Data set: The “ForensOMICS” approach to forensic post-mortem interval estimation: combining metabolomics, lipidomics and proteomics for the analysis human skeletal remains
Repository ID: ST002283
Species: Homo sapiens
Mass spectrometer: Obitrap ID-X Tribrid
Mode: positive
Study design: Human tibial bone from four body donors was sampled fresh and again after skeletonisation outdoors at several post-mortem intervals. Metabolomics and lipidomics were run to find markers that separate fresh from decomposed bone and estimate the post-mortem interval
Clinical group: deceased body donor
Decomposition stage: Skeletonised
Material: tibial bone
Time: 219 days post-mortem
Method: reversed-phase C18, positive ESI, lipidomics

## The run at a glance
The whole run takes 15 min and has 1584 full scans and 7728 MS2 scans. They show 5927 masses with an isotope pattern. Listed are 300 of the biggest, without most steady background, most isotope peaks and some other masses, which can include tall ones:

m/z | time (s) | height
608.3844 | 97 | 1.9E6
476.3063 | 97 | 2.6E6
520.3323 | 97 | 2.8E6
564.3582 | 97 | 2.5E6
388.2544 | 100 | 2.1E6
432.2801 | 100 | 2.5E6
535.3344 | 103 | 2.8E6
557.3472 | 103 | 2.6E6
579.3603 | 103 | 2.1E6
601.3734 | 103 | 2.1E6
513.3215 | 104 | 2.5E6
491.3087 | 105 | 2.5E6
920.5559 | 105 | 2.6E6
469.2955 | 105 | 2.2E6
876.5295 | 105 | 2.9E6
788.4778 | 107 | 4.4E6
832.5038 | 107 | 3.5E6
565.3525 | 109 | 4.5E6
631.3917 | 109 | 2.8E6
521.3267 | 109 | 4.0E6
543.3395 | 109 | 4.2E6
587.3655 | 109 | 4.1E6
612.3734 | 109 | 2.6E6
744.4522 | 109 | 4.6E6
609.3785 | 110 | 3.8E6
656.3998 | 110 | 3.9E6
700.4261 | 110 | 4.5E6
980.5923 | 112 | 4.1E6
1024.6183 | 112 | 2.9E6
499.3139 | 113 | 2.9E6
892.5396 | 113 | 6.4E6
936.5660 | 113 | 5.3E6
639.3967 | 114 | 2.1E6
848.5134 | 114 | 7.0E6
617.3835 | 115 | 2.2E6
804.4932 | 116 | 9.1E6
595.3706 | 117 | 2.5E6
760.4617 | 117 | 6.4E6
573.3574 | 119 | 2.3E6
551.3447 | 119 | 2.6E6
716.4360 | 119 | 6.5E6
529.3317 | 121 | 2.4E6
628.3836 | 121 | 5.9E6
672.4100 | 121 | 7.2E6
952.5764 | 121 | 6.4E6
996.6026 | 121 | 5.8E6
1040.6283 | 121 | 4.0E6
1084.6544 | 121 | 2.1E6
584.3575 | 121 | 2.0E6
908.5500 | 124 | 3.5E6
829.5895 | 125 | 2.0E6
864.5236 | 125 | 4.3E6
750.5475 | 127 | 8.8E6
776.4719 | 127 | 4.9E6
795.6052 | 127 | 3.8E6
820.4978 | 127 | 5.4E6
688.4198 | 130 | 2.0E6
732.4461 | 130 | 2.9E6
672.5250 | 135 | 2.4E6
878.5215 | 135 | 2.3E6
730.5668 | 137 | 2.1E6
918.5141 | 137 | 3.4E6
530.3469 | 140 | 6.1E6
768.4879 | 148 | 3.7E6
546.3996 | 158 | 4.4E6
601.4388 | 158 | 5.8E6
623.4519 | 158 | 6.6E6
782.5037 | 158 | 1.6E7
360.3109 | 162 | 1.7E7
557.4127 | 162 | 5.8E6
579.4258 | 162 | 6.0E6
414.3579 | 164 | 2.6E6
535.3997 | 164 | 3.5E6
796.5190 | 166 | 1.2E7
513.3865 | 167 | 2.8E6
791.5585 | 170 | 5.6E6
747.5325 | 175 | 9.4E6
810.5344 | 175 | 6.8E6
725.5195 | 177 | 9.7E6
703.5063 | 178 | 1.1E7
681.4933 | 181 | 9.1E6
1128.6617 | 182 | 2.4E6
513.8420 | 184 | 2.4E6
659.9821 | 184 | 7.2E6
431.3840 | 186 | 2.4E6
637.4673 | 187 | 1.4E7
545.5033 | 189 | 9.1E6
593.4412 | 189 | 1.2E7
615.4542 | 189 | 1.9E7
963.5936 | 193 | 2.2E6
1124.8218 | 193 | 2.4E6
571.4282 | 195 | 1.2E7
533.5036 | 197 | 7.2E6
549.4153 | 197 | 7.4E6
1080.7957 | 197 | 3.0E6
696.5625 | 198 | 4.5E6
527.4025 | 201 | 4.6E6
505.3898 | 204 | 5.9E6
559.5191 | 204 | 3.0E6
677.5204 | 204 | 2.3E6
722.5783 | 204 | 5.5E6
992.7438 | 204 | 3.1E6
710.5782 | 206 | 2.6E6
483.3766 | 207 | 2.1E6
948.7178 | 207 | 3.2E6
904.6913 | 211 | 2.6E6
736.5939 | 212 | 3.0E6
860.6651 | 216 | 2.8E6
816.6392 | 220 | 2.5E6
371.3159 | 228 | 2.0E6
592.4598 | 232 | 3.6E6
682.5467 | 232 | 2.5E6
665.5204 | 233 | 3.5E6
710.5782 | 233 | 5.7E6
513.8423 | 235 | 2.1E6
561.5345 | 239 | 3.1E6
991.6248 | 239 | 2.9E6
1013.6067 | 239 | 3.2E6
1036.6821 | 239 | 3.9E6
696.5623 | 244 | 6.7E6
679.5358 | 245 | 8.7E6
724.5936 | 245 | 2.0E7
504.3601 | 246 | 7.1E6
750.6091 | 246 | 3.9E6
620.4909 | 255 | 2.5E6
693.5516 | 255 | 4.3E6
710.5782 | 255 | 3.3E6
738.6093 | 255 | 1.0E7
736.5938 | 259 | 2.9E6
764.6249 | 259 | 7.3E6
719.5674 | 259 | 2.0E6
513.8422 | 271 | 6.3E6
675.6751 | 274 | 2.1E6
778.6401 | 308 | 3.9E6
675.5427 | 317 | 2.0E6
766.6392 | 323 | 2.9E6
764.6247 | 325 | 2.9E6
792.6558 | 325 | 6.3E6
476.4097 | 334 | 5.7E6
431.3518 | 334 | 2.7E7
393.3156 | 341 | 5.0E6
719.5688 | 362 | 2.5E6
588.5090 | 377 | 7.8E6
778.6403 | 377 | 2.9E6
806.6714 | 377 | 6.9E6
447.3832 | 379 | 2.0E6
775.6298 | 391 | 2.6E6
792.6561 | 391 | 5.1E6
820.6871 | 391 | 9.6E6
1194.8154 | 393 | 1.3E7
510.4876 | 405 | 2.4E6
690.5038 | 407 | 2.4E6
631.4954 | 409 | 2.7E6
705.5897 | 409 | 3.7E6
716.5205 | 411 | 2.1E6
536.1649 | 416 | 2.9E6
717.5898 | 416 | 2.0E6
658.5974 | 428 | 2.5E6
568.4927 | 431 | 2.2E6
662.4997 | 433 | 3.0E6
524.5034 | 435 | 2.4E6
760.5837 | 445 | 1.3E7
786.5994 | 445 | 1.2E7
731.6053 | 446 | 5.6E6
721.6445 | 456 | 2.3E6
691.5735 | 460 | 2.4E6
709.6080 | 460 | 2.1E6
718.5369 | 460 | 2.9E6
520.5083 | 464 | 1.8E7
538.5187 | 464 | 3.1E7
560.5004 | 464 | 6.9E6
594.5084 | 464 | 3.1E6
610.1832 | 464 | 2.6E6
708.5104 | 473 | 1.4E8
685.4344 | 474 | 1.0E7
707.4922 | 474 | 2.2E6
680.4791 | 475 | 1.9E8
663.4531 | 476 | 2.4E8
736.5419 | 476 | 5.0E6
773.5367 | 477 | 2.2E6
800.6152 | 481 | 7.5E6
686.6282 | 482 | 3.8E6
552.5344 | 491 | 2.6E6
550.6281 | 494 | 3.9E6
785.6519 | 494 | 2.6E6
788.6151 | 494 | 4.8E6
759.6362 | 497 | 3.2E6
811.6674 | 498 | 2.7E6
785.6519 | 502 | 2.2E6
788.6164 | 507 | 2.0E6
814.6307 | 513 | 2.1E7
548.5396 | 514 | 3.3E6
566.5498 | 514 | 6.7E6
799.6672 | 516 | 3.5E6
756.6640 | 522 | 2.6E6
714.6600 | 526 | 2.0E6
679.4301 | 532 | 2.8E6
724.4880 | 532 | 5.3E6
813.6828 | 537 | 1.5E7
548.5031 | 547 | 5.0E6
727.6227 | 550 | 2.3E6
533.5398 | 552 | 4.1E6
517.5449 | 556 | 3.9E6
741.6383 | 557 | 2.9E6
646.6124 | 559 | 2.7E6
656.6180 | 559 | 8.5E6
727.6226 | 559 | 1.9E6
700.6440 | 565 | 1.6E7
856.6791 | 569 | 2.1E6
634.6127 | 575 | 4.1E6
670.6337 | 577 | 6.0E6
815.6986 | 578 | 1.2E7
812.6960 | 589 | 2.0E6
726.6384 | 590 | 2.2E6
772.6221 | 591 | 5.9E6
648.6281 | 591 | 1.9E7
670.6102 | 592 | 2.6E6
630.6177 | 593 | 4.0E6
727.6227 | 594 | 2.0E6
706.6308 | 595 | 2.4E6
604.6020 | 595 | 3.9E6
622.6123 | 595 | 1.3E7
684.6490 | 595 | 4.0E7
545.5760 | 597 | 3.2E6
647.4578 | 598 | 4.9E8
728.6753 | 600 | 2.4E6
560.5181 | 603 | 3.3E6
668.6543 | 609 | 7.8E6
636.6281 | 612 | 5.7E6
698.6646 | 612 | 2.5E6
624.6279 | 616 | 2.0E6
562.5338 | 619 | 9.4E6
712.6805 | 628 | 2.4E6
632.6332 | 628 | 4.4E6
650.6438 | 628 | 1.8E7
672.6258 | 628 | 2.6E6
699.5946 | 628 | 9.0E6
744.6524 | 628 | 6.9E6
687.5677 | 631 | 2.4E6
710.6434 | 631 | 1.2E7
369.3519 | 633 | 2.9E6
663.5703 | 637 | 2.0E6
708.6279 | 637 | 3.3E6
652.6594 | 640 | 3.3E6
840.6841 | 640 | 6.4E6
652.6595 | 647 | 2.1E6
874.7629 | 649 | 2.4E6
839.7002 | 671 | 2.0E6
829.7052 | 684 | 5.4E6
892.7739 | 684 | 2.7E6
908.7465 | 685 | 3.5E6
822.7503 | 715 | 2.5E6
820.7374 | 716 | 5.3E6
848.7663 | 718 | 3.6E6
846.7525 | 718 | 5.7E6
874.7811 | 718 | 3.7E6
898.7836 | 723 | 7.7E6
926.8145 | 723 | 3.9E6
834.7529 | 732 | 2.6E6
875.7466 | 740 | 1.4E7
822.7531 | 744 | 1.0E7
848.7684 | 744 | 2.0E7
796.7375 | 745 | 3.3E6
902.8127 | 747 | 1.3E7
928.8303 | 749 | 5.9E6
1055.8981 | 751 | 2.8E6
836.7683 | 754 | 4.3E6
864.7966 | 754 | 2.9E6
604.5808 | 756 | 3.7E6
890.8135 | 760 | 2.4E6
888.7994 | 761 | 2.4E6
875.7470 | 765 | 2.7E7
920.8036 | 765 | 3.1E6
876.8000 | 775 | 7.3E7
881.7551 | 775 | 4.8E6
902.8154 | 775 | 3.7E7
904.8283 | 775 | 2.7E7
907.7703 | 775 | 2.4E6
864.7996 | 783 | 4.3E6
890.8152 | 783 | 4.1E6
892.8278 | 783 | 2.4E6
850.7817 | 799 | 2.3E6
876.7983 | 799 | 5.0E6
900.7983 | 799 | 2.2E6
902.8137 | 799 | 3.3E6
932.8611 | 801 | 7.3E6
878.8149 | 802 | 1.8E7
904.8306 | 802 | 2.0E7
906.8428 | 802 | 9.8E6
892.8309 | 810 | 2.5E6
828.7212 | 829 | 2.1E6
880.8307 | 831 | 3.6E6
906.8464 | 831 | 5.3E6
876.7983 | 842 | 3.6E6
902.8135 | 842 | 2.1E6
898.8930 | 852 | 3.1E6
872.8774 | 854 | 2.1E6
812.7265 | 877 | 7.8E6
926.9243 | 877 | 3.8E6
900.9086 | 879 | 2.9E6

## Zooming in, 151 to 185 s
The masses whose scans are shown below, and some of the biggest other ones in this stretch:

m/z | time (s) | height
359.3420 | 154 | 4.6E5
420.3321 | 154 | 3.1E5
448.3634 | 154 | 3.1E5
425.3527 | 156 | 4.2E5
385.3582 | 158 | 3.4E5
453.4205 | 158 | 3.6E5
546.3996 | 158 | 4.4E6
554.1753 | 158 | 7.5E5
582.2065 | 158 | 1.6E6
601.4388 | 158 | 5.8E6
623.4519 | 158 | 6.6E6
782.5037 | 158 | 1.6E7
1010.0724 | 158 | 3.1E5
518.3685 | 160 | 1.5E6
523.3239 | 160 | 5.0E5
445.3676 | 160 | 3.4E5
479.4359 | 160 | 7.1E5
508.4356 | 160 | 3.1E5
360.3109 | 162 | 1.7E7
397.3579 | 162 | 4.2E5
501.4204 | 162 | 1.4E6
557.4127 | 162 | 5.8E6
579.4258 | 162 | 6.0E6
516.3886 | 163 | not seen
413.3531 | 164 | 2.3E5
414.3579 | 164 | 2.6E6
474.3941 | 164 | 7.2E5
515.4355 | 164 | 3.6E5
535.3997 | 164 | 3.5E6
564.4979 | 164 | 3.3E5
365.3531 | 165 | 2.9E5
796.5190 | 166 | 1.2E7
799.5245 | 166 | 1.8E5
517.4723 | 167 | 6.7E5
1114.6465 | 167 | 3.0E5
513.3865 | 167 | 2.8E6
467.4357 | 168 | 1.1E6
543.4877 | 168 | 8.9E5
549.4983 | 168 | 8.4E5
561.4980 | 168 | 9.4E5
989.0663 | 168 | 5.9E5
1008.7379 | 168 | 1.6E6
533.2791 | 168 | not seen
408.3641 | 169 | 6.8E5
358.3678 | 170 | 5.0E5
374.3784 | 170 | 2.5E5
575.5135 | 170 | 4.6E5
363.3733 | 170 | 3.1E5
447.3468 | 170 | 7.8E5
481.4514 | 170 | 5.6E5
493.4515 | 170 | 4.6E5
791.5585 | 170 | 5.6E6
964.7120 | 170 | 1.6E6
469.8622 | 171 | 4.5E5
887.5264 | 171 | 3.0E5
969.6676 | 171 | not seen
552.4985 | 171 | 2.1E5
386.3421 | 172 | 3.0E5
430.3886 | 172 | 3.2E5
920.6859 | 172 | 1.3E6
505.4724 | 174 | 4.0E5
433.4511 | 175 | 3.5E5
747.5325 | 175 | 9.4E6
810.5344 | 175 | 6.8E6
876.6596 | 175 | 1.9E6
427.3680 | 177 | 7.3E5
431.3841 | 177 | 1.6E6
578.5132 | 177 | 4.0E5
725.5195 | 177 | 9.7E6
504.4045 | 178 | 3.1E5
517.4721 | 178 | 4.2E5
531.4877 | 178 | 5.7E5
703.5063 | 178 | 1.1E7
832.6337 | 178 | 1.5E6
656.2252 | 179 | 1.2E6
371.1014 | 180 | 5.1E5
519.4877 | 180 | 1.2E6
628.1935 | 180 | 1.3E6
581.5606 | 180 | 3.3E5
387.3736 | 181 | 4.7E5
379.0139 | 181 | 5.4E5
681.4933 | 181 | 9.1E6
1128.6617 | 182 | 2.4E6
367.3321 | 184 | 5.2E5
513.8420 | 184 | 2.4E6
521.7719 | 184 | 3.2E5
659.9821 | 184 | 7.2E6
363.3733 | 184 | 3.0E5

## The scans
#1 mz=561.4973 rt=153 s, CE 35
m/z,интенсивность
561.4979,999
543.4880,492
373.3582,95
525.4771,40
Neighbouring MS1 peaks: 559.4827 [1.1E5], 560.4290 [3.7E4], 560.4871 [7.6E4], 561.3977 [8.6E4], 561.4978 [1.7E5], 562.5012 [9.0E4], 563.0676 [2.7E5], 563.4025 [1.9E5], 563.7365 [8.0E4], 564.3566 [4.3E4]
Ion formula probably C35H65N2O3+.
Ranked candidates for C35H64N2O3 [M+H]+:
  CCCCCCCCCCCCC(O)C1CCC(C(O)CCCCCCCCCCCCCc2ncccn2)O1 (in silico), p=0.10
  CCCCCCCCCCCCCC(O)C1CCC(C(O)CCCCCCCCCCCCc2ncccn2)O1 (in silico), p=0.03
  none of these, p=0.87
Peak formulas, by exact mass:
  525.4771 C35H61N2O+ (2 H2O lost)
  543.4880 C35H63N2O2+ (H2O lost)
  561.4979 precursor

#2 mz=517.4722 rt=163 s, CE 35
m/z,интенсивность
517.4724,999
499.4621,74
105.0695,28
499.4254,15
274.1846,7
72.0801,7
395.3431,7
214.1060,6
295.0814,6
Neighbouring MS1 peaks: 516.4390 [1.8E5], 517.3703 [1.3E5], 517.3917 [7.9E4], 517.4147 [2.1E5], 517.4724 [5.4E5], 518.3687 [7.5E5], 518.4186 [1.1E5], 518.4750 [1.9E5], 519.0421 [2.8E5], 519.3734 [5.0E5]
Neutral losses: H2O to 499.4621. Ranked ion formulas (unconfirmed): C33H61N2O2+, score 0.95. Top candidate: [M+H]+ of C33H60N2O2. If C33H61N2O2+: fragments: 499.4621 C33H59N2O+, 105.0695 C8H9+, 72.0801 C4H10N+. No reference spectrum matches.

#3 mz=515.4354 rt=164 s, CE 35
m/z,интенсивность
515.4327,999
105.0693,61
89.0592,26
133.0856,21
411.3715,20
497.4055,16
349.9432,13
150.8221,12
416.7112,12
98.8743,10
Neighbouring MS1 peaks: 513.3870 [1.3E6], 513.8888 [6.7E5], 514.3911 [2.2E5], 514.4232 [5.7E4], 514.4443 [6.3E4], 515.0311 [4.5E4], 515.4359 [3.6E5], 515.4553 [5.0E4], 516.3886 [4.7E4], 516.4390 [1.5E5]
By mass alone: 105.0693 C8H9+, 89.0592 C4H9O2+. Possible markers: 89.0592 (polyethylene glycol unit). Formula: undetermined. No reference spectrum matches.

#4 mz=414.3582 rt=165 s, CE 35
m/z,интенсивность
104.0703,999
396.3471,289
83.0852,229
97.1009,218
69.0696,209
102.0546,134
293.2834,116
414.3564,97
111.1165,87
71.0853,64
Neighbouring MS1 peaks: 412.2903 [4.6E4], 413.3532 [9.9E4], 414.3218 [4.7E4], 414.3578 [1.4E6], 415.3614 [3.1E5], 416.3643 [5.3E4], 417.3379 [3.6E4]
Composition C24H48NO4+; not identified further.
Peak formulas, by exact mass:
  69.0696 C5H9+
  71.0853 C5H11+
  83.0852 C6H11+
  97.1009 C7H13+
  102.0546 C4H8NO2+
  104.0703 C4H10NO2+
  111.1165 C8H15+
  293.2834 C20H37O+
  396.3471 C24H46NO3+ (H2O lost)
  414.3564 precursor

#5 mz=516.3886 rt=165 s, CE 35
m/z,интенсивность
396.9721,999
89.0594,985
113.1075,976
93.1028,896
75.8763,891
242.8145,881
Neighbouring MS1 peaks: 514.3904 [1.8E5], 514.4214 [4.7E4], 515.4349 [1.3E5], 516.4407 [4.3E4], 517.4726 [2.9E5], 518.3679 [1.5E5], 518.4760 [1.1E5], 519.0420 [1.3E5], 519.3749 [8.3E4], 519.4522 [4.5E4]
Ion formula probably C28H54NO7+. A better scan would help confirm this.

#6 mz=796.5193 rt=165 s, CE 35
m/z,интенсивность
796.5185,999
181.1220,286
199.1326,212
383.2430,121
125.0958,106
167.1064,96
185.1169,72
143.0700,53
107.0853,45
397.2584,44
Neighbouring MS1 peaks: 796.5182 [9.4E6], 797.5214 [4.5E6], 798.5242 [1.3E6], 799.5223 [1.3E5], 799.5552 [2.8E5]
C43H70O12, seen as [M+NH4]+. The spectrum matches Trinactin, CCC1CC2CCC(O2)C(C)C(=O)OC(CC)CC2CCC(O2)C(C)C(=O)OC(CC)CC2CCC(O2)C(C)C(=O)OC(C)CC2CCC(O2)C(C)C(=O)O1 (MSI level 2). No standard was run, so an isomer is possible.
Peak formulas, by exact mass:
  107.0853 C8H11+
  125.0958 C8H13O+
  143.0700 C7H11O3+
  167.1064 C10H15O2+
  181.1220 C11H17O2+
  185.1169 C10H17O3+
  199.1326 C11H19O3+
  383.2430 C21H35O6+
  397.2584 C22H37O6+
  796.5185 precursor

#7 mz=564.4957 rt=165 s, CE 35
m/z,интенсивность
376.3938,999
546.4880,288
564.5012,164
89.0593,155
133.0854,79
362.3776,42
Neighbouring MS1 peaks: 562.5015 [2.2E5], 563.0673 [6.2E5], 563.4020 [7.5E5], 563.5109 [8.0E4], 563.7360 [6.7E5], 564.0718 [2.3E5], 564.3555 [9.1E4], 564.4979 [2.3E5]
Ion formula probably C35H66NO4+. The spectrum may be mixed.
Peak formulas, by exact mass:
  362.3776 C25H48N+
  376.3938 C26H50N+
  546.4880 C35H64NO3+ (H2O lost)
  564.5012 precursor

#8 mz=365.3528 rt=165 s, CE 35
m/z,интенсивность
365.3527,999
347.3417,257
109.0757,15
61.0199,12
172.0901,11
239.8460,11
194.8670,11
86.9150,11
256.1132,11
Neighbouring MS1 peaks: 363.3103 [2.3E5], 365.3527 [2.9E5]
Ion formula probably C23H45N2O+. A better scan would help confirm this.
Peak formulas, by exact mass:
  109.0757 C6H9N2+
  347.3417 C23H43N2+ (H2O lost)
  365.3527 precursor

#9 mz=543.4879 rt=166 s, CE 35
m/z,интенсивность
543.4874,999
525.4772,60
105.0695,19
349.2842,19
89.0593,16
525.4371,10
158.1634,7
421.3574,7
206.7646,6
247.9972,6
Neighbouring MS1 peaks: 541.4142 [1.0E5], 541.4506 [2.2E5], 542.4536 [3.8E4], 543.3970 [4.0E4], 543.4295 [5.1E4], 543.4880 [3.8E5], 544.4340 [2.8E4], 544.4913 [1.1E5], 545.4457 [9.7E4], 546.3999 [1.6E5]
Ion formula probably C35H63N2O2+. This ion alone may not settle the call.
Peak formulas, by exact mass:
  105.0695 C8H9+
  349.2842 C21H37N2O2+
  525.4772 C35H61N2O+ (H2O lost)
  543.4874 precursor

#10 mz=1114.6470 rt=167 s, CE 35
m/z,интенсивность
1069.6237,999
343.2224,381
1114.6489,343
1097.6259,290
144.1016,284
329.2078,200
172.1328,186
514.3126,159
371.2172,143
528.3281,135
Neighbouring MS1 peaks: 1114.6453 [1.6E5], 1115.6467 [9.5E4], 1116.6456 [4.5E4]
Composition C53H92N7O18+; not identified further.
Ranked candidates for C53H88N6O18 [M+NH4]+:
  Streptodepsipeptide P11A, CCC1OC(=O)C(C(C)C)NC(=O)C(C)OC(=O)C(C(C)C)NC(=O)C(C(C)C)OC(=O)C(C(C)C)NC(=O)C(C)OC(=O)C(C(C)C)NC(=O)C(C(C)C)OC(=O)C(C(C)C)NC(=O)C(C)OC(=O)C(C(C)C)NC1=O, p=0.32
  none of these, p=0.68
Peak formulas, by exact mass:
  144.1016 C7H14NO2+
  172.1328 C9H18NO2+
  329.2078 C17H25N6O+
  1069.6237 C52H89N6O17+ (CH3NO lost)
  1114.6489 precursor

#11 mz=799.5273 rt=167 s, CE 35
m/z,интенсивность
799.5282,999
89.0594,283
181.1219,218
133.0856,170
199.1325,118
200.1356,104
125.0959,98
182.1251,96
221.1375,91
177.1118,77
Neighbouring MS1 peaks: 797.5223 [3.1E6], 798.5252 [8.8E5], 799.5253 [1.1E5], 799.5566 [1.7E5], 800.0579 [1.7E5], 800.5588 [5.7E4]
By mass alone: 125.0959 C8H13O+, 89.0594 C4H9O2+. Possible markers: 89.0594 (polyethylene glycol unit). Formula: undetermined. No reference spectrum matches. The spectrum may be mixed.

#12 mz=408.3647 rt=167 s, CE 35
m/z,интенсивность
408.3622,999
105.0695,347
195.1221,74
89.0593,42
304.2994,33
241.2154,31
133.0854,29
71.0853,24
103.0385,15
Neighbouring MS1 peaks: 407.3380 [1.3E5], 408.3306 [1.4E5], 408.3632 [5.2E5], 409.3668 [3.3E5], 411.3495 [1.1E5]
By mass alone: 105.0695 C8H9+, 89.0593 C4H9O2+, 71.0853 C5H11+. Formula: undetermined. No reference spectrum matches.

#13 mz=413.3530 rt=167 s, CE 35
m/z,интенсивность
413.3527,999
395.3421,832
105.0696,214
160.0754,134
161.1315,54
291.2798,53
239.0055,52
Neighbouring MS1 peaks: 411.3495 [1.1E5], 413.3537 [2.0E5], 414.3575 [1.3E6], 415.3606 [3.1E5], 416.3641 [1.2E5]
Neutral losses: H2O to 395.3421. By mass alone: 161.1315 C12H17+, 105.0696 C8H9+. Formula: undetermined. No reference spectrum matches.

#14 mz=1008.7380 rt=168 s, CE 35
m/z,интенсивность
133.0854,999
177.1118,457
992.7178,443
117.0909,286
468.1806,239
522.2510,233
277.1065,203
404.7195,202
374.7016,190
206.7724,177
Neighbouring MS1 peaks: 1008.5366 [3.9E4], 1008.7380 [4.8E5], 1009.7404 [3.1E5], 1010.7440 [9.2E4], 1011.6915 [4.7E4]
By mass alone: 117.0909 C6H13O2+. Formula: undetermined. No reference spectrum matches.

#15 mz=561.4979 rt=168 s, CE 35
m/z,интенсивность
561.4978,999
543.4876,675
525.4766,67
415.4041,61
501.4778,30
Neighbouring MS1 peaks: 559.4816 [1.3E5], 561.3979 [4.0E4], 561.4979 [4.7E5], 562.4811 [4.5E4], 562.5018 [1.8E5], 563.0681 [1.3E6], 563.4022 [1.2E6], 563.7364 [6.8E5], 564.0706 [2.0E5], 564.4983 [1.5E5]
Ion C35H65N2O3+, likely [M+H]+ of C35H64N2O3; structure open.
Ranked candidates for C35H64N2O3 [M+H]+:
  CCCCCCCCCCCCC(O)C1CCC(C(O)CCCCCCCCCCCCCc2ncccn2)O1 (in silico), p=0.10
  CCCCCCCCCCCCCC(O)C1CCC(C(O)CCCCCCCCCCCCc2ncccn2)O1 (in silico), p=0.03
  none of these, p=0.87
Peak formulas, by exact mass:
  415.4041 C28H51N2+
  501.4778 C33H61N2O+ (C2H4O2 lost)
  525.4766 C35H61N2O+ (2 H2O lost)
  543.4876 C35H63N2O2+ (H2O lost)
  561.4978 precursor

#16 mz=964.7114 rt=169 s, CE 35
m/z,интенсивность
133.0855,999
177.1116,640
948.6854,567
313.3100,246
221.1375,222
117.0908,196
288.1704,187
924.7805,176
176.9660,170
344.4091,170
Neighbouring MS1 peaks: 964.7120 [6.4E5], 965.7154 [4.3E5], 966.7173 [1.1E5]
Ion C48H102NO17+, likely [M+NH4]+ of C48H98O17; structure open. A better scan would help confirm this.
Ranked candidates for C48H98O17 [M+NH4]+:
  CCCCCCCCCCCCCCCCOCCOCCOCCOCCOCCOCCOCCOCCOCCOCCOCCOCCOCCOCCOCCOCCO, p=0.34
  none of these, p=0.66
Peak formulas, by exact mass:
  117.0908 C6H13O2+
  176.9660 C4HO8+
  177.1116 C8H17O4+
  221.1375 C10H21O5+
  288.1704 C18H24O3+•
  313.3100 C20H41O2+

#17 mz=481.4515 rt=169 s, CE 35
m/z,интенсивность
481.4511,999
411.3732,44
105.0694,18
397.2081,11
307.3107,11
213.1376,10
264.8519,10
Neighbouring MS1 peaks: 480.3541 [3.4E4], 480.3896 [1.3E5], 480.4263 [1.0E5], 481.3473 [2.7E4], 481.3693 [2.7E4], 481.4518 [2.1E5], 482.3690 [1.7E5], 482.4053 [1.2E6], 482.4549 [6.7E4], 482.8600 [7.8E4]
Composition C33H57N2+; not identified further. A better scan would help confirm this.
Peak formulas, by exact mass:
  105.0694 C8H9+
  213.1376 C14H17N2+
  307.3107 C20H39N2+
  411.3732 C28H47N2+ (C5H10 lost)
  481.4511 precursor

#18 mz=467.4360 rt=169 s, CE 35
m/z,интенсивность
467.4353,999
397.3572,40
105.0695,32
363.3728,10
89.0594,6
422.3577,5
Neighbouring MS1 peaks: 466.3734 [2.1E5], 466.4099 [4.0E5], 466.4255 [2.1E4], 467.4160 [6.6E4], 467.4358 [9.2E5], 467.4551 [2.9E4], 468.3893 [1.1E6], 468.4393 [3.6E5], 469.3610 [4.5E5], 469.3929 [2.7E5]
Ion C32H55N2+, likely [M]+ of C32H55N2; structure open. Likely class: Azoles.
Ranked candidates for C32H55N2 [M]+:
  CCCCCCCCCCCCCCCCc1n(CCCCC)cc[n+]1CCc1ccccc1 (in silico), p=0.21
  none of these, p=0.79
Peak formulas, by exact mass:
  105.0695 C8H9+
  363.3728 C24H47N2+
  397.3572 C27H45N2+ (C5H10 lost)
  467.4353 precursor

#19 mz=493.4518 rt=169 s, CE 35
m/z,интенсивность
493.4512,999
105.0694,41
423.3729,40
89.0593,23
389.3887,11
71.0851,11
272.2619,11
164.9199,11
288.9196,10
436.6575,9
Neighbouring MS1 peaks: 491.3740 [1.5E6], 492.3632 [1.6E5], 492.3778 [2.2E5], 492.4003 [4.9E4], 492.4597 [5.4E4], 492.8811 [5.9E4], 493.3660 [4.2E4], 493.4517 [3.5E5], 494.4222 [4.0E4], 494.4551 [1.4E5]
By mass alone: 105.0694 C8H9+, 89.0593 C4H9O2+, 71.0851 C5H11+. Possible markers: 89.0593 (polyethylene glycol unit). Formula: undetermined. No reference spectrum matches.

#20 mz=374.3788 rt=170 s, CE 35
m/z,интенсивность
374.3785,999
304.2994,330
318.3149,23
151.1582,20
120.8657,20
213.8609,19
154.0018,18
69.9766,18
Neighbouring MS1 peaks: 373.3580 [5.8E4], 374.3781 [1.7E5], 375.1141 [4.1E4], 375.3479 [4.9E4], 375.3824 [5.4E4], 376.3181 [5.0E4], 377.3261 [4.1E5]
Composition C26H48N+; not identified further. A better scan would help confirm this.
Ranked candidates for C26H48N [M]+:
  3,5-dioctyl-1-pentylpyridin-1-ium, CCCCCCCCc1cc(CCCCCCCC)c[n+](CCCCC)c1, p=0.11
  3,4-dioctyl-1-pentylpyridin-1-ium, CCCCCCCCc1cc[n+](CCCCC)cc1CCCCCCCC, p=0.04
  4-hexadecyl-1-pentylpyridin-1-ium, CCCCCCCCCCCCCCCCc1cc[n+](CCCCC)cc1, p=0.03
  none of these, p=0.82
Peak formulas, by exact mass:
  304.2994 C21H38N+ (C5H10 lost)
  318.3149 C22H40N+ (C4H8 lost)
  374.3785 precursor

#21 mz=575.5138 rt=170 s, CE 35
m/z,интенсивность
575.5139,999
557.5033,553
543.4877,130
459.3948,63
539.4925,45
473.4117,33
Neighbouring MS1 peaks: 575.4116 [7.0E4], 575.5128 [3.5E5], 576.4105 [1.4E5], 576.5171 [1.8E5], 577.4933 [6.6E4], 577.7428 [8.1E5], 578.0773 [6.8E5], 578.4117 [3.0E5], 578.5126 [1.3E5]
Ion formula probably C36H67N2O3+.
Peak formulas, by exact mass:
  459.3948 C29H51N2O2+
  539.4925 C36H63N2O+ (2 H2O lost)
  543.4877 C35H63N2O2+ (CH4O lost)
  557.5033 C36H65N2O2+ (H2O lost)
  575.5139 precursor

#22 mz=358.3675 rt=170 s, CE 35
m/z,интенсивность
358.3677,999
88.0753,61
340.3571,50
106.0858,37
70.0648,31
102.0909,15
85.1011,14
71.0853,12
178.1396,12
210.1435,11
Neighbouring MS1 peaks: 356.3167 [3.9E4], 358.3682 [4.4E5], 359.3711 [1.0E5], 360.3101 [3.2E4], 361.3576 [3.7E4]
Composition C22H48NO2+; not identified further.
Peak formulas, by exact mass:
  71.0853 C5H11+
  85.1011 C6H13+
  340.3571 C22H46NO+ (H2O lost)
  358.3677 precursor

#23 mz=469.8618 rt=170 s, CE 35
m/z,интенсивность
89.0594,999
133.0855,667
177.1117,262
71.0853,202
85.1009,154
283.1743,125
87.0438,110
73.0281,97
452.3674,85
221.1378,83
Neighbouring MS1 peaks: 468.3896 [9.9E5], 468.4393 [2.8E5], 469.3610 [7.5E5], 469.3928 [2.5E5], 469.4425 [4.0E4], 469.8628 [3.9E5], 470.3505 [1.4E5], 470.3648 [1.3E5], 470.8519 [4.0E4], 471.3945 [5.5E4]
By mass alone: 89.0594 C4H9O2+, 87.0438 C4H7O2+, 85.1009 C6H13+, 73.0281 C3H5O2+, 71.0853 C5H11+. Possible markers: 89.0594 (polyethylene glycol unit). Formula: undetermined. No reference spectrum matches. The spectrum may be mixed.

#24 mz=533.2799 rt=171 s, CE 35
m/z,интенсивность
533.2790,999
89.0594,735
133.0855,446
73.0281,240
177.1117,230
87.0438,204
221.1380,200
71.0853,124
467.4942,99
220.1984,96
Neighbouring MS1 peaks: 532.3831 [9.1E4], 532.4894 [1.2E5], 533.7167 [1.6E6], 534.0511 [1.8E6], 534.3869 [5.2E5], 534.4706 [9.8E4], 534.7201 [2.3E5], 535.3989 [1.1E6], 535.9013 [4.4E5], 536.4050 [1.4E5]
Ion C35H37N2O3+, likely [M+H]+ of C35H36N2O3; structure open. Likely class: Benzopyrans. A better scan would help confirm this.
Ranked candidates for C35H36N2O3 [M+H]+:
  2-Anilino-3-methyl-6-(dibutylamino)fluoran, CCCCN(CCCC)c1ccc2c(c1)Oc1cc(C)c(Nc3ccccc3)cc1C21OC(=O)c2ccccc21, p=0.22
  CCCCCCN(CC)c1ccc2c(c1)Oc1cc(C)c(Nc3ccccc3)cc1C21OC(=O)c2ccccc21, p=0.09
  Cc1cc2c(cc1Nc1ccccc1)C1(OC(=O)c3ccccc31)c1ccc(N(CC(C)C)CC(C)C)cc1O2, p=0.05
  CCCCN(CCCC)c1ccc2c(c1)Oc1cc(Nc3ccccc3)c(C)cc1C21OC(=O)c2ccccc21, p=0.03
  none of these, p=0.61
Peak formulas, by exact mass:
  71.0853 C5H11+
  73.0281 C3H5O2+
  87.0438 C4H7O2+
  533.2790 precursor

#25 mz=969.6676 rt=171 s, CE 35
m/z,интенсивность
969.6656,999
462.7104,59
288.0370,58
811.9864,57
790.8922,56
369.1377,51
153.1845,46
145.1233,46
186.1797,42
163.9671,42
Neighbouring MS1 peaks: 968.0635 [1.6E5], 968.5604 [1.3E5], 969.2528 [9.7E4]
Composition C48H98NaO17+; not identified further. This ion alone may not settle the call.

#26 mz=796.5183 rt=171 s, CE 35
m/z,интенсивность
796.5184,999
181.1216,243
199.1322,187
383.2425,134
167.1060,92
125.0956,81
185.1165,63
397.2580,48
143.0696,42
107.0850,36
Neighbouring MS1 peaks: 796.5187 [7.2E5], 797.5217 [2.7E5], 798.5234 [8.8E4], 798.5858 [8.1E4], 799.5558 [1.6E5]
[M+NH4]+ of C43H70O12. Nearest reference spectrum Trinactin, CCC1CC2CCC(O2)C(C)C(=O)OC(CC)CC2CCC(O2)C(C)C(=O)OC(CC)CC2CCC(O2)C(C)C(=O)OC(C)CC2CCC(O2)C(C)C(=O)O1; the fit is partial, so an isomer is as likely.
Peak formulas, by exact mass:
  107.0850 C8H11+
  125.0956 C8H13O+
  143.0696 C7H11O3+
  167.1060 C10H15O2+
  181.1216 C11H17O2+
  185.1165 C10H17O3+
  199.1322 C11H19O3+
  383.2425 C21H35O6+
  397.2580 C22H37O6+
  796.5184 precursor

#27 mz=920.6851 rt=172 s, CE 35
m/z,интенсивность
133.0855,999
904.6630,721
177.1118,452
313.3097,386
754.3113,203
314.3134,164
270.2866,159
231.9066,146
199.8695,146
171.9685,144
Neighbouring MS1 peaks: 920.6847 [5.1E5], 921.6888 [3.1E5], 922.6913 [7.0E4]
Tentatively CCCCCCCCCCCCCCCCOCCOCCOCCOCCOCCOCCOCCOCCOCCOCCOCCOCCOCCOCCOCCO or a related isomer (C46H94O16, [M+NH4]+). A better scan would help confirm this.
Ranked candidates for C46H94O16 [M+NH4]+:
  CCCCCCCCCCCCCCCCOCCOCCOCCOCCOCCOCCOCCOCCOCCOCCOCCOCCOCCOCCOCCO, p=0.30
  none of these, p=0.70
Peak formulas, by exact mass:
  177.1118 C8H17O4+
  313.3097 C20H41O2+

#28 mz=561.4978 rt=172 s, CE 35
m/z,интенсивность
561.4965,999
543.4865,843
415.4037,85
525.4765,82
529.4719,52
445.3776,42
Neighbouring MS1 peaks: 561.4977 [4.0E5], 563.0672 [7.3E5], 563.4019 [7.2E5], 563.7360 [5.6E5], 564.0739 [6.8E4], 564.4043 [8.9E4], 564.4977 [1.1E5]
Ion C35H65N2O3+, likely [M+H]+ of C35H64N2O3; structure open.
Ranked candidates for C35H64N2O3 [M+H]+:
  CCCCCCCCCCCCC(O)C1CCC(C(O)CCCCCCCCCCCCCc2ncccn2)O1 (in silico), p=0.10
  CCCCCCCCCCCCCC(O)C1CCC(C(O)CCCCCCCCCCCCc2ncccn2)O1 (in silico), p=0.03
  none of these, p=0.87
Peak formulas, by exact mass:
  415.4037 C28H51N2+
  445.3776 C28H49N2O2+
  525.4765 C35H61N2O+ (2 H2O lost)
  529.4719 C34H61N2O2+ (CH4O lost)
  543.4865 C35H63N2O2+ (H2O lost)
  561.4965 precursor

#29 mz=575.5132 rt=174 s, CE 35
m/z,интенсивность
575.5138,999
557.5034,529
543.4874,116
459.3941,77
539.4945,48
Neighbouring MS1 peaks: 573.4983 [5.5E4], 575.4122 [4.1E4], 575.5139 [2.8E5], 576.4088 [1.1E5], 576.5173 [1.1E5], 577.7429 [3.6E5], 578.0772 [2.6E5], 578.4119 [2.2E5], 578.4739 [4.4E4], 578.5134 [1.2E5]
Ion formula probably C36H67N2O3+.
Peak formulas, by exact mass:
  459.3941 C29H51N2O2+
  543.4874 C35H63N2O2+ (CH4O lost)
  557.5034 C36H65N2O2+ (H2O lost)
  575.5138 precursor

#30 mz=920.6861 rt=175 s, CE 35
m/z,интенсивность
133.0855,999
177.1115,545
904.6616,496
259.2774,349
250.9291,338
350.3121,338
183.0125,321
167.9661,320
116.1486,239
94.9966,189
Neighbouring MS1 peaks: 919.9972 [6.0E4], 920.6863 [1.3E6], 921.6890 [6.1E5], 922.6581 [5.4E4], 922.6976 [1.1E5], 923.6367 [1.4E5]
Ion formula probably C46H98NO16+. A better scan would help confirm this.

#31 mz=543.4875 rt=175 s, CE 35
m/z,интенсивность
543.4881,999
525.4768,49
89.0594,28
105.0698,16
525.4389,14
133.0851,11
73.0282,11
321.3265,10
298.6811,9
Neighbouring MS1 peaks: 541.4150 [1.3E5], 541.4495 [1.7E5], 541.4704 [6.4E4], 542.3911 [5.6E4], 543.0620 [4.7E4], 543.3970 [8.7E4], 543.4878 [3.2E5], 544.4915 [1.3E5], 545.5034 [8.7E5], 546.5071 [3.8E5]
Comes out with scan 15, and together they fit one molecule, C35H64N2O3, as [M+H]+ there and [M+H-H2O]+ here. That would make the ion C35H63N2O2+.
Peak formulas, by exact mass:
  73.0282 C3H5O2+
  105.0698 C8H9+
  321.3265 C21H41N2+
  525.4768 C35H61N2O+ (H2O lost)
  543.4881 precursor

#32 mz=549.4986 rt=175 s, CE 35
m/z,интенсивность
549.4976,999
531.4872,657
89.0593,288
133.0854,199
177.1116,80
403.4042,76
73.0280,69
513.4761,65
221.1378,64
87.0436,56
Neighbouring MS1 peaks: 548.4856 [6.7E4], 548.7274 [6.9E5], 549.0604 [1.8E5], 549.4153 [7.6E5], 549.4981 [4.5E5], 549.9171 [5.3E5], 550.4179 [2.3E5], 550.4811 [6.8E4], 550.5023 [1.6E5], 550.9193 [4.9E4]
Ion formula probably C34H65N2O3+. The spectrum may be mixed.
Ranked candidates for C34H64N2O3 [M+H]+:
  CCCCCCCCCCCCC(O)C1CCC(C(O)CCCCCCCCCCCCc2ccnn2C)O1, p=0.40
  none of these, p=0.60
Peak formulas, by exact mass:
  73.0280 C3H5O2+
  87.0436 C4H7O2+
  403.4042 C27H51N2+
  513.4761 C34H61N2O+ (2 H2O lost)
  531.4872 C34H63N2O2+ (H2O lost)
  549.4976 precursor

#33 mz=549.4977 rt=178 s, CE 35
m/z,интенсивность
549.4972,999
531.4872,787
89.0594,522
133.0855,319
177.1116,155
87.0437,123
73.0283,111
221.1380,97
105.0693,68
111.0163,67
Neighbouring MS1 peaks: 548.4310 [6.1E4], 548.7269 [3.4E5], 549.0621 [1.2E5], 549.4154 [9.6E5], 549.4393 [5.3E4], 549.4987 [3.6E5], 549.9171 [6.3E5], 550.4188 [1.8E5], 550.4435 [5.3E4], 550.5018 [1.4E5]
Ion formula probably C34H65N2O3+. The spectrum may be mixed.
Ranked candidates for C34H64N2O3 [M+H]+:
  CCCCCCCCCCCCC(O)C1CCC(C(O)CCCCCCCCCCCCc2ccnn2C)O1, p=0.40
  none of these, p=0.60
Peak formulas, by exact mass:
  73.0283 C3H5O2+
  87.0437 C4H7O2+
  105.0693 C8H9+
  531.4872 C34H63N2O2+ (H2O lost)
  549.4972 precursor

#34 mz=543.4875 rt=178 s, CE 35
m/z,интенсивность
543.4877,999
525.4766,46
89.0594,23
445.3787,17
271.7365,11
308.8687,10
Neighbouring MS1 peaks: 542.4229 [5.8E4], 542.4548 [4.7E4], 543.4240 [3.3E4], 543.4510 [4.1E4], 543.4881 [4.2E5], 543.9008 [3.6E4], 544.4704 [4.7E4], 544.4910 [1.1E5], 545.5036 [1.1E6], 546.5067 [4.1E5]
Comes out with scan 15, and together they fit one molecule, C35H64N2O3, as [M+H]+ there and [M+H-H2O]+ here. So this ion is probably C35H63N2O2+.
Peak formulas, by exact mass:
  445.3787 C28H49N2O2+ (C7H14 lost)
  525.4766 C35H61N2O+ (H2O lost)
  543.4877 precursor

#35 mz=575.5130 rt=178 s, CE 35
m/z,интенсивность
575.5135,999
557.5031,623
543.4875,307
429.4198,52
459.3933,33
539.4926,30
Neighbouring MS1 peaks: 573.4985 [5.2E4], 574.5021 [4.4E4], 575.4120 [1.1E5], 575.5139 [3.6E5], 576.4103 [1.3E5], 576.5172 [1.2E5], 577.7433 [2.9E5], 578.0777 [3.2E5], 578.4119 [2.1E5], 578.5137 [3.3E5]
Ion formula probably C36H67N2O3+.
Peak formulas, by exact mass:
  429.4198 C29H53N2+
  459.3933 C29H51N2O2+
  539.4926 C36H63N2O+ (2 H2O lost)
  543.4875 C35H63N2O2+ (CH4O lost)
  557.5031 C36H65N2O2+ (H2O lost)
  575.5135 precursor

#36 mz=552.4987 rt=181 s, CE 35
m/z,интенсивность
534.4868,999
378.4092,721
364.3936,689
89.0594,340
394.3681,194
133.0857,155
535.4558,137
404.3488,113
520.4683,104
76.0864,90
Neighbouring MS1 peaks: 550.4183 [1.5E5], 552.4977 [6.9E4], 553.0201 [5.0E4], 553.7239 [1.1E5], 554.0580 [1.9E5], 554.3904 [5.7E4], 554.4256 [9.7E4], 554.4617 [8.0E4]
Ion formula probably C34H66NO4+.
Peak formulas, by exact mass:
  364.3936 C25H50N+
  378.4092 C26H52N+
  394.3681 C25H48NO2+
  534.4868 C34H64NO3+ (H2O lost)

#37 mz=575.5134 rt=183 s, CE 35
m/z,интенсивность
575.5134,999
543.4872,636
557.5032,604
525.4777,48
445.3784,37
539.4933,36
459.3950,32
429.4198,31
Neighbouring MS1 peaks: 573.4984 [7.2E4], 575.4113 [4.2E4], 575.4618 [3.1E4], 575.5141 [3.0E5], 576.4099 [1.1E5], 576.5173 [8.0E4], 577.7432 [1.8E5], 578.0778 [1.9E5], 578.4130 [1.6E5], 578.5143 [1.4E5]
Ion formula probably C36H67N2O3+.
Peak formulas, by exact mass:
  429.4198 C29H53N2+
  445.3784 C28H49N2O2+
  525.4777 C35H61N2O+
  539.4933 C36H63N2O+ (2 H2O lost)
  543.4872 C35H63N2O2+ (CH4O lost)
  557.5032 C36H65N2O2+ (H2O lost)
  575.5134 precursor

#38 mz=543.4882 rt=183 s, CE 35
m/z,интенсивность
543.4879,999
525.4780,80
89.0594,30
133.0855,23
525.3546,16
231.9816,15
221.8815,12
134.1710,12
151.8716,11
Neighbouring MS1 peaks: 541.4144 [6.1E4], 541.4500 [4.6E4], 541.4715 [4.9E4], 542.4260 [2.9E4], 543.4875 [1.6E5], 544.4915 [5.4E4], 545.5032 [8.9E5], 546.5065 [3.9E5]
This mass peaks at the same time as that of scan 15, and together they fit one molecule, C35H64N2O3, as [M+H]+ there and [M+H-H2O]+ here. So this ion is probably C35H63N2O2+.
Peak formulas, by exact mass:
  525.4780 C35H61N2O+ (H2O lost)
  543.4879 precursor

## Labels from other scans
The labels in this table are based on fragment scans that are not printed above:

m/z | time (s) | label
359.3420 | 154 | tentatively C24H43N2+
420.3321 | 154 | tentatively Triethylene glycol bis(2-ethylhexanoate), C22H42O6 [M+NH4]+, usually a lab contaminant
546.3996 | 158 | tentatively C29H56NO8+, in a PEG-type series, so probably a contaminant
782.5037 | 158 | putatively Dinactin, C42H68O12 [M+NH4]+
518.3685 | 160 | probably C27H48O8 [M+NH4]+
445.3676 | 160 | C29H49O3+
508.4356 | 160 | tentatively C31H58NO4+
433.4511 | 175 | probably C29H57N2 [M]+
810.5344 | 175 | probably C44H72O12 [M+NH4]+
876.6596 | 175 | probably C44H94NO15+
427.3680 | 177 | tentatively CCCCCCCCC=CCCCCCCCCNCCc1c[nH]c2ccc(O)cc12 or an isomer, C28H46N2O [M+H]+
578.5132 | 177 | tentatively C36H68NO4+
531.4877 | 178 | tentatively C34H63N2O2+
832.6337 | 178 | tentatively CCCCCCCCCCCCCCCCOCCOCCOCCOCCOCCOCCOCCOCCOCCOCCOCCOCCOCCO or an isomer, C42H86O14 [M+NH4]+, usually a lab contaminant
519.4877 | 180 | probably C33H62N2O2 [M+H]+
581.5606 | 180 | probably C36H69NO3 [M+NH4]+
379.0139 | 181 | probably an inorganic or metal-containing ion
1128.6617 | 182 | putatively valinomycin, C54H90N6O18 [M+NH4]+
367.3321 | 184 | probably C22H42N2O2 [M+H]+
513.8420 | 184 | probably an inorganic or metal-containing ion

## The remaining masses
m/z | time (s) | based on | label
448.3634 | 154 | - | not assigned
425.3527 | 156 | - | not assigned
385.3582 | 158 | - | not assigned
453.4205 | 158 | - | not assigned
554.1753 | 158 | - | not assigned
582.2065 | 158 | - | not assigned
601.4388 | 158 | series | likely a PEG-type polymer or detergent, one of a series with steps of C2H4O
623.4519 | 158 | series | likely a PEG-type polymer or detergent, one of a series with steps of C2H4O
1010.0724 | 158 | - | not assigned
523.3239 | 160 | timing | probably [M+Na]+ of the molecule that gives 518.3685 (C27H48O8)
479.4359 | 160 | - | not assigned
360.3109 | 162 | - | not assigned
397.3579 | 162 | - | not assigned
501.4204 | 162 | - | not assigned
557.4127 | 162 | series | likely a PEG-type polymer or detergent, one of a series with steps of C2H4O
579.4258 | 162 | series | likely a PEG-type polymer or detergent, one of a series with steps of C2H4O
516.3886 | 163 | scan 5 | tentatively C28H54NO7+ (not in the survey scan, so doubtful)
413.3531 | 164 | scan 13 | not assigned
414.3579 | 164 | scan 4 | C24H48NO4+
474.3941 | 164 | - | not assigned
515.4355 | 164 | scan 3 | not assigned
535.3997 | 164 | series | likely a PEG-type polymer or detergent, one of a series with steps of C2H4O
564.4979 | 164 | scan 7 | tentatively C35H66NO4+ (the spectrum may be mixed)
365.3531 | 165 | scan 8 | tentatively C23H45N2O+
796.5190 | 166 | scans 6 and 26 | putatively Trinactin, C43H70O12 [M+NH4]+
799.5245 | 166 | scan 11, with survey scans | probably an isotope peak of 796.5190
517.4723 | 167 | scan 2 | not assigned
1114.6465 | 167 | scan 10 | C53H92N7O18+
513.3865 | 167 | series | likely a PEG-type polymer or detergent, one of a series with steps of C2H4O
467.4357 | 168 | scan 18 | probably C32H55N2 [M]+
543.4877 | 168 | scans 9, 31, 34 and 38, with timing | probably [M+H-H2O]+ of the molecule that gives 561.4980 (C35H64N2O3)
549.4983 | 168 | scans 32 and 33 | tentatively C34H65N2O3+ (the spectrum may be mixed)
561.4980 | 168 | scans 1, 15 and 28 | probably C35H64N2O3 [M+H]+
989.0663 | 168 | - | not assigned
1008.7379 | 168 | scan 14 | not assigned
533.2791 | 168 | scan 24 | probably C35H36N2O3 [M+H]+ (not in the survey scan, so doubtful)
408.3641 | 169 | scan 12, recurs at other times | not assigned (perhaps background, or a peak's tail)
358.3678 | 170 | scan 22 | C22H48NO2+
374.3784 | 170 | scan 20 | probably C26H48N+
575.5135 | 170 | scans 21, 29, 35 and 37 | tentatively C36H67N2O3+
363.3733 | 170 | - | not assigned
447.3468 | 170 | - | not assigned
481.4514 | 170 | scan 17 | probably C33H57N2+
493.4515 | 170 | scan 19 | not assigned
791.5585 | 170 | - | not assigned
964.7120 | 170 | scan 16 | probably C48H98O17 [M+NH4]+
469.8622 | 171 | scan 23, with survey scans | probably an isotope peak of 469.3607
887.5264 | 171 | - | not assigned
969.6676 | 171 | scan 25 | probably C48H98NaO17+ (not in the survey scan, so doubtful)
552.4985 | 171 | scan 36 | tentatively C34H66NO4+
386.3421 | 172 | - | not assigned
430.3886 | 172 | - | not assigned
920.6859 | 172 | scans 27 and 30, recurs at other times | tentatively CCCCCCCCCCCCCCCCOCCOCCOCCOCCOCCOCCOCCOCCOCCOCCOCCOCCOCCOCCOCCO or an isomer, C46H94O16 [M+NH4]+, usually a lab contaminant (perhaps background, or a peak's tail)
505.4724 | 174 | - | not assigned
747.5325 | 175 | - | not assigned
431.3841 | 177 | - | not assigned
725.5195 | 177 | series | likely a PEG-type polymer or detergent, one of a series with steps of C2H4O
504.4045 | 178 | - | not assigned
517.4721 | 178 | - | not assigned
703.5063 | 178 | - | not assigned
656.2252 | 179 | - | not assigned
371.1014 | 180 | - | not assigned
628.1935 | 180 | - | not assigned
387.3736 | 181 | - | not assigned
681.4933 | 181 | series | likely a PEG-type polymer or detergent, one of a series with steps of C2H4O
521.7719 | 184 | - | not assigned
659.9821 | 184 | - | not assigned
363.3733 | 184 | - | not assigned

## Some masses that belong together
- At 160 s, 2 masses probably come from one molecule, C27H48O8: 518.3685 [M+NH4]+ and 523.3239 [M+Na]+.
- At 168 s, 2 masses probably come from one molecule, C35H64N2O3: 561.4980 [M+H]+ and 543.4877 [M+H-H2O]+.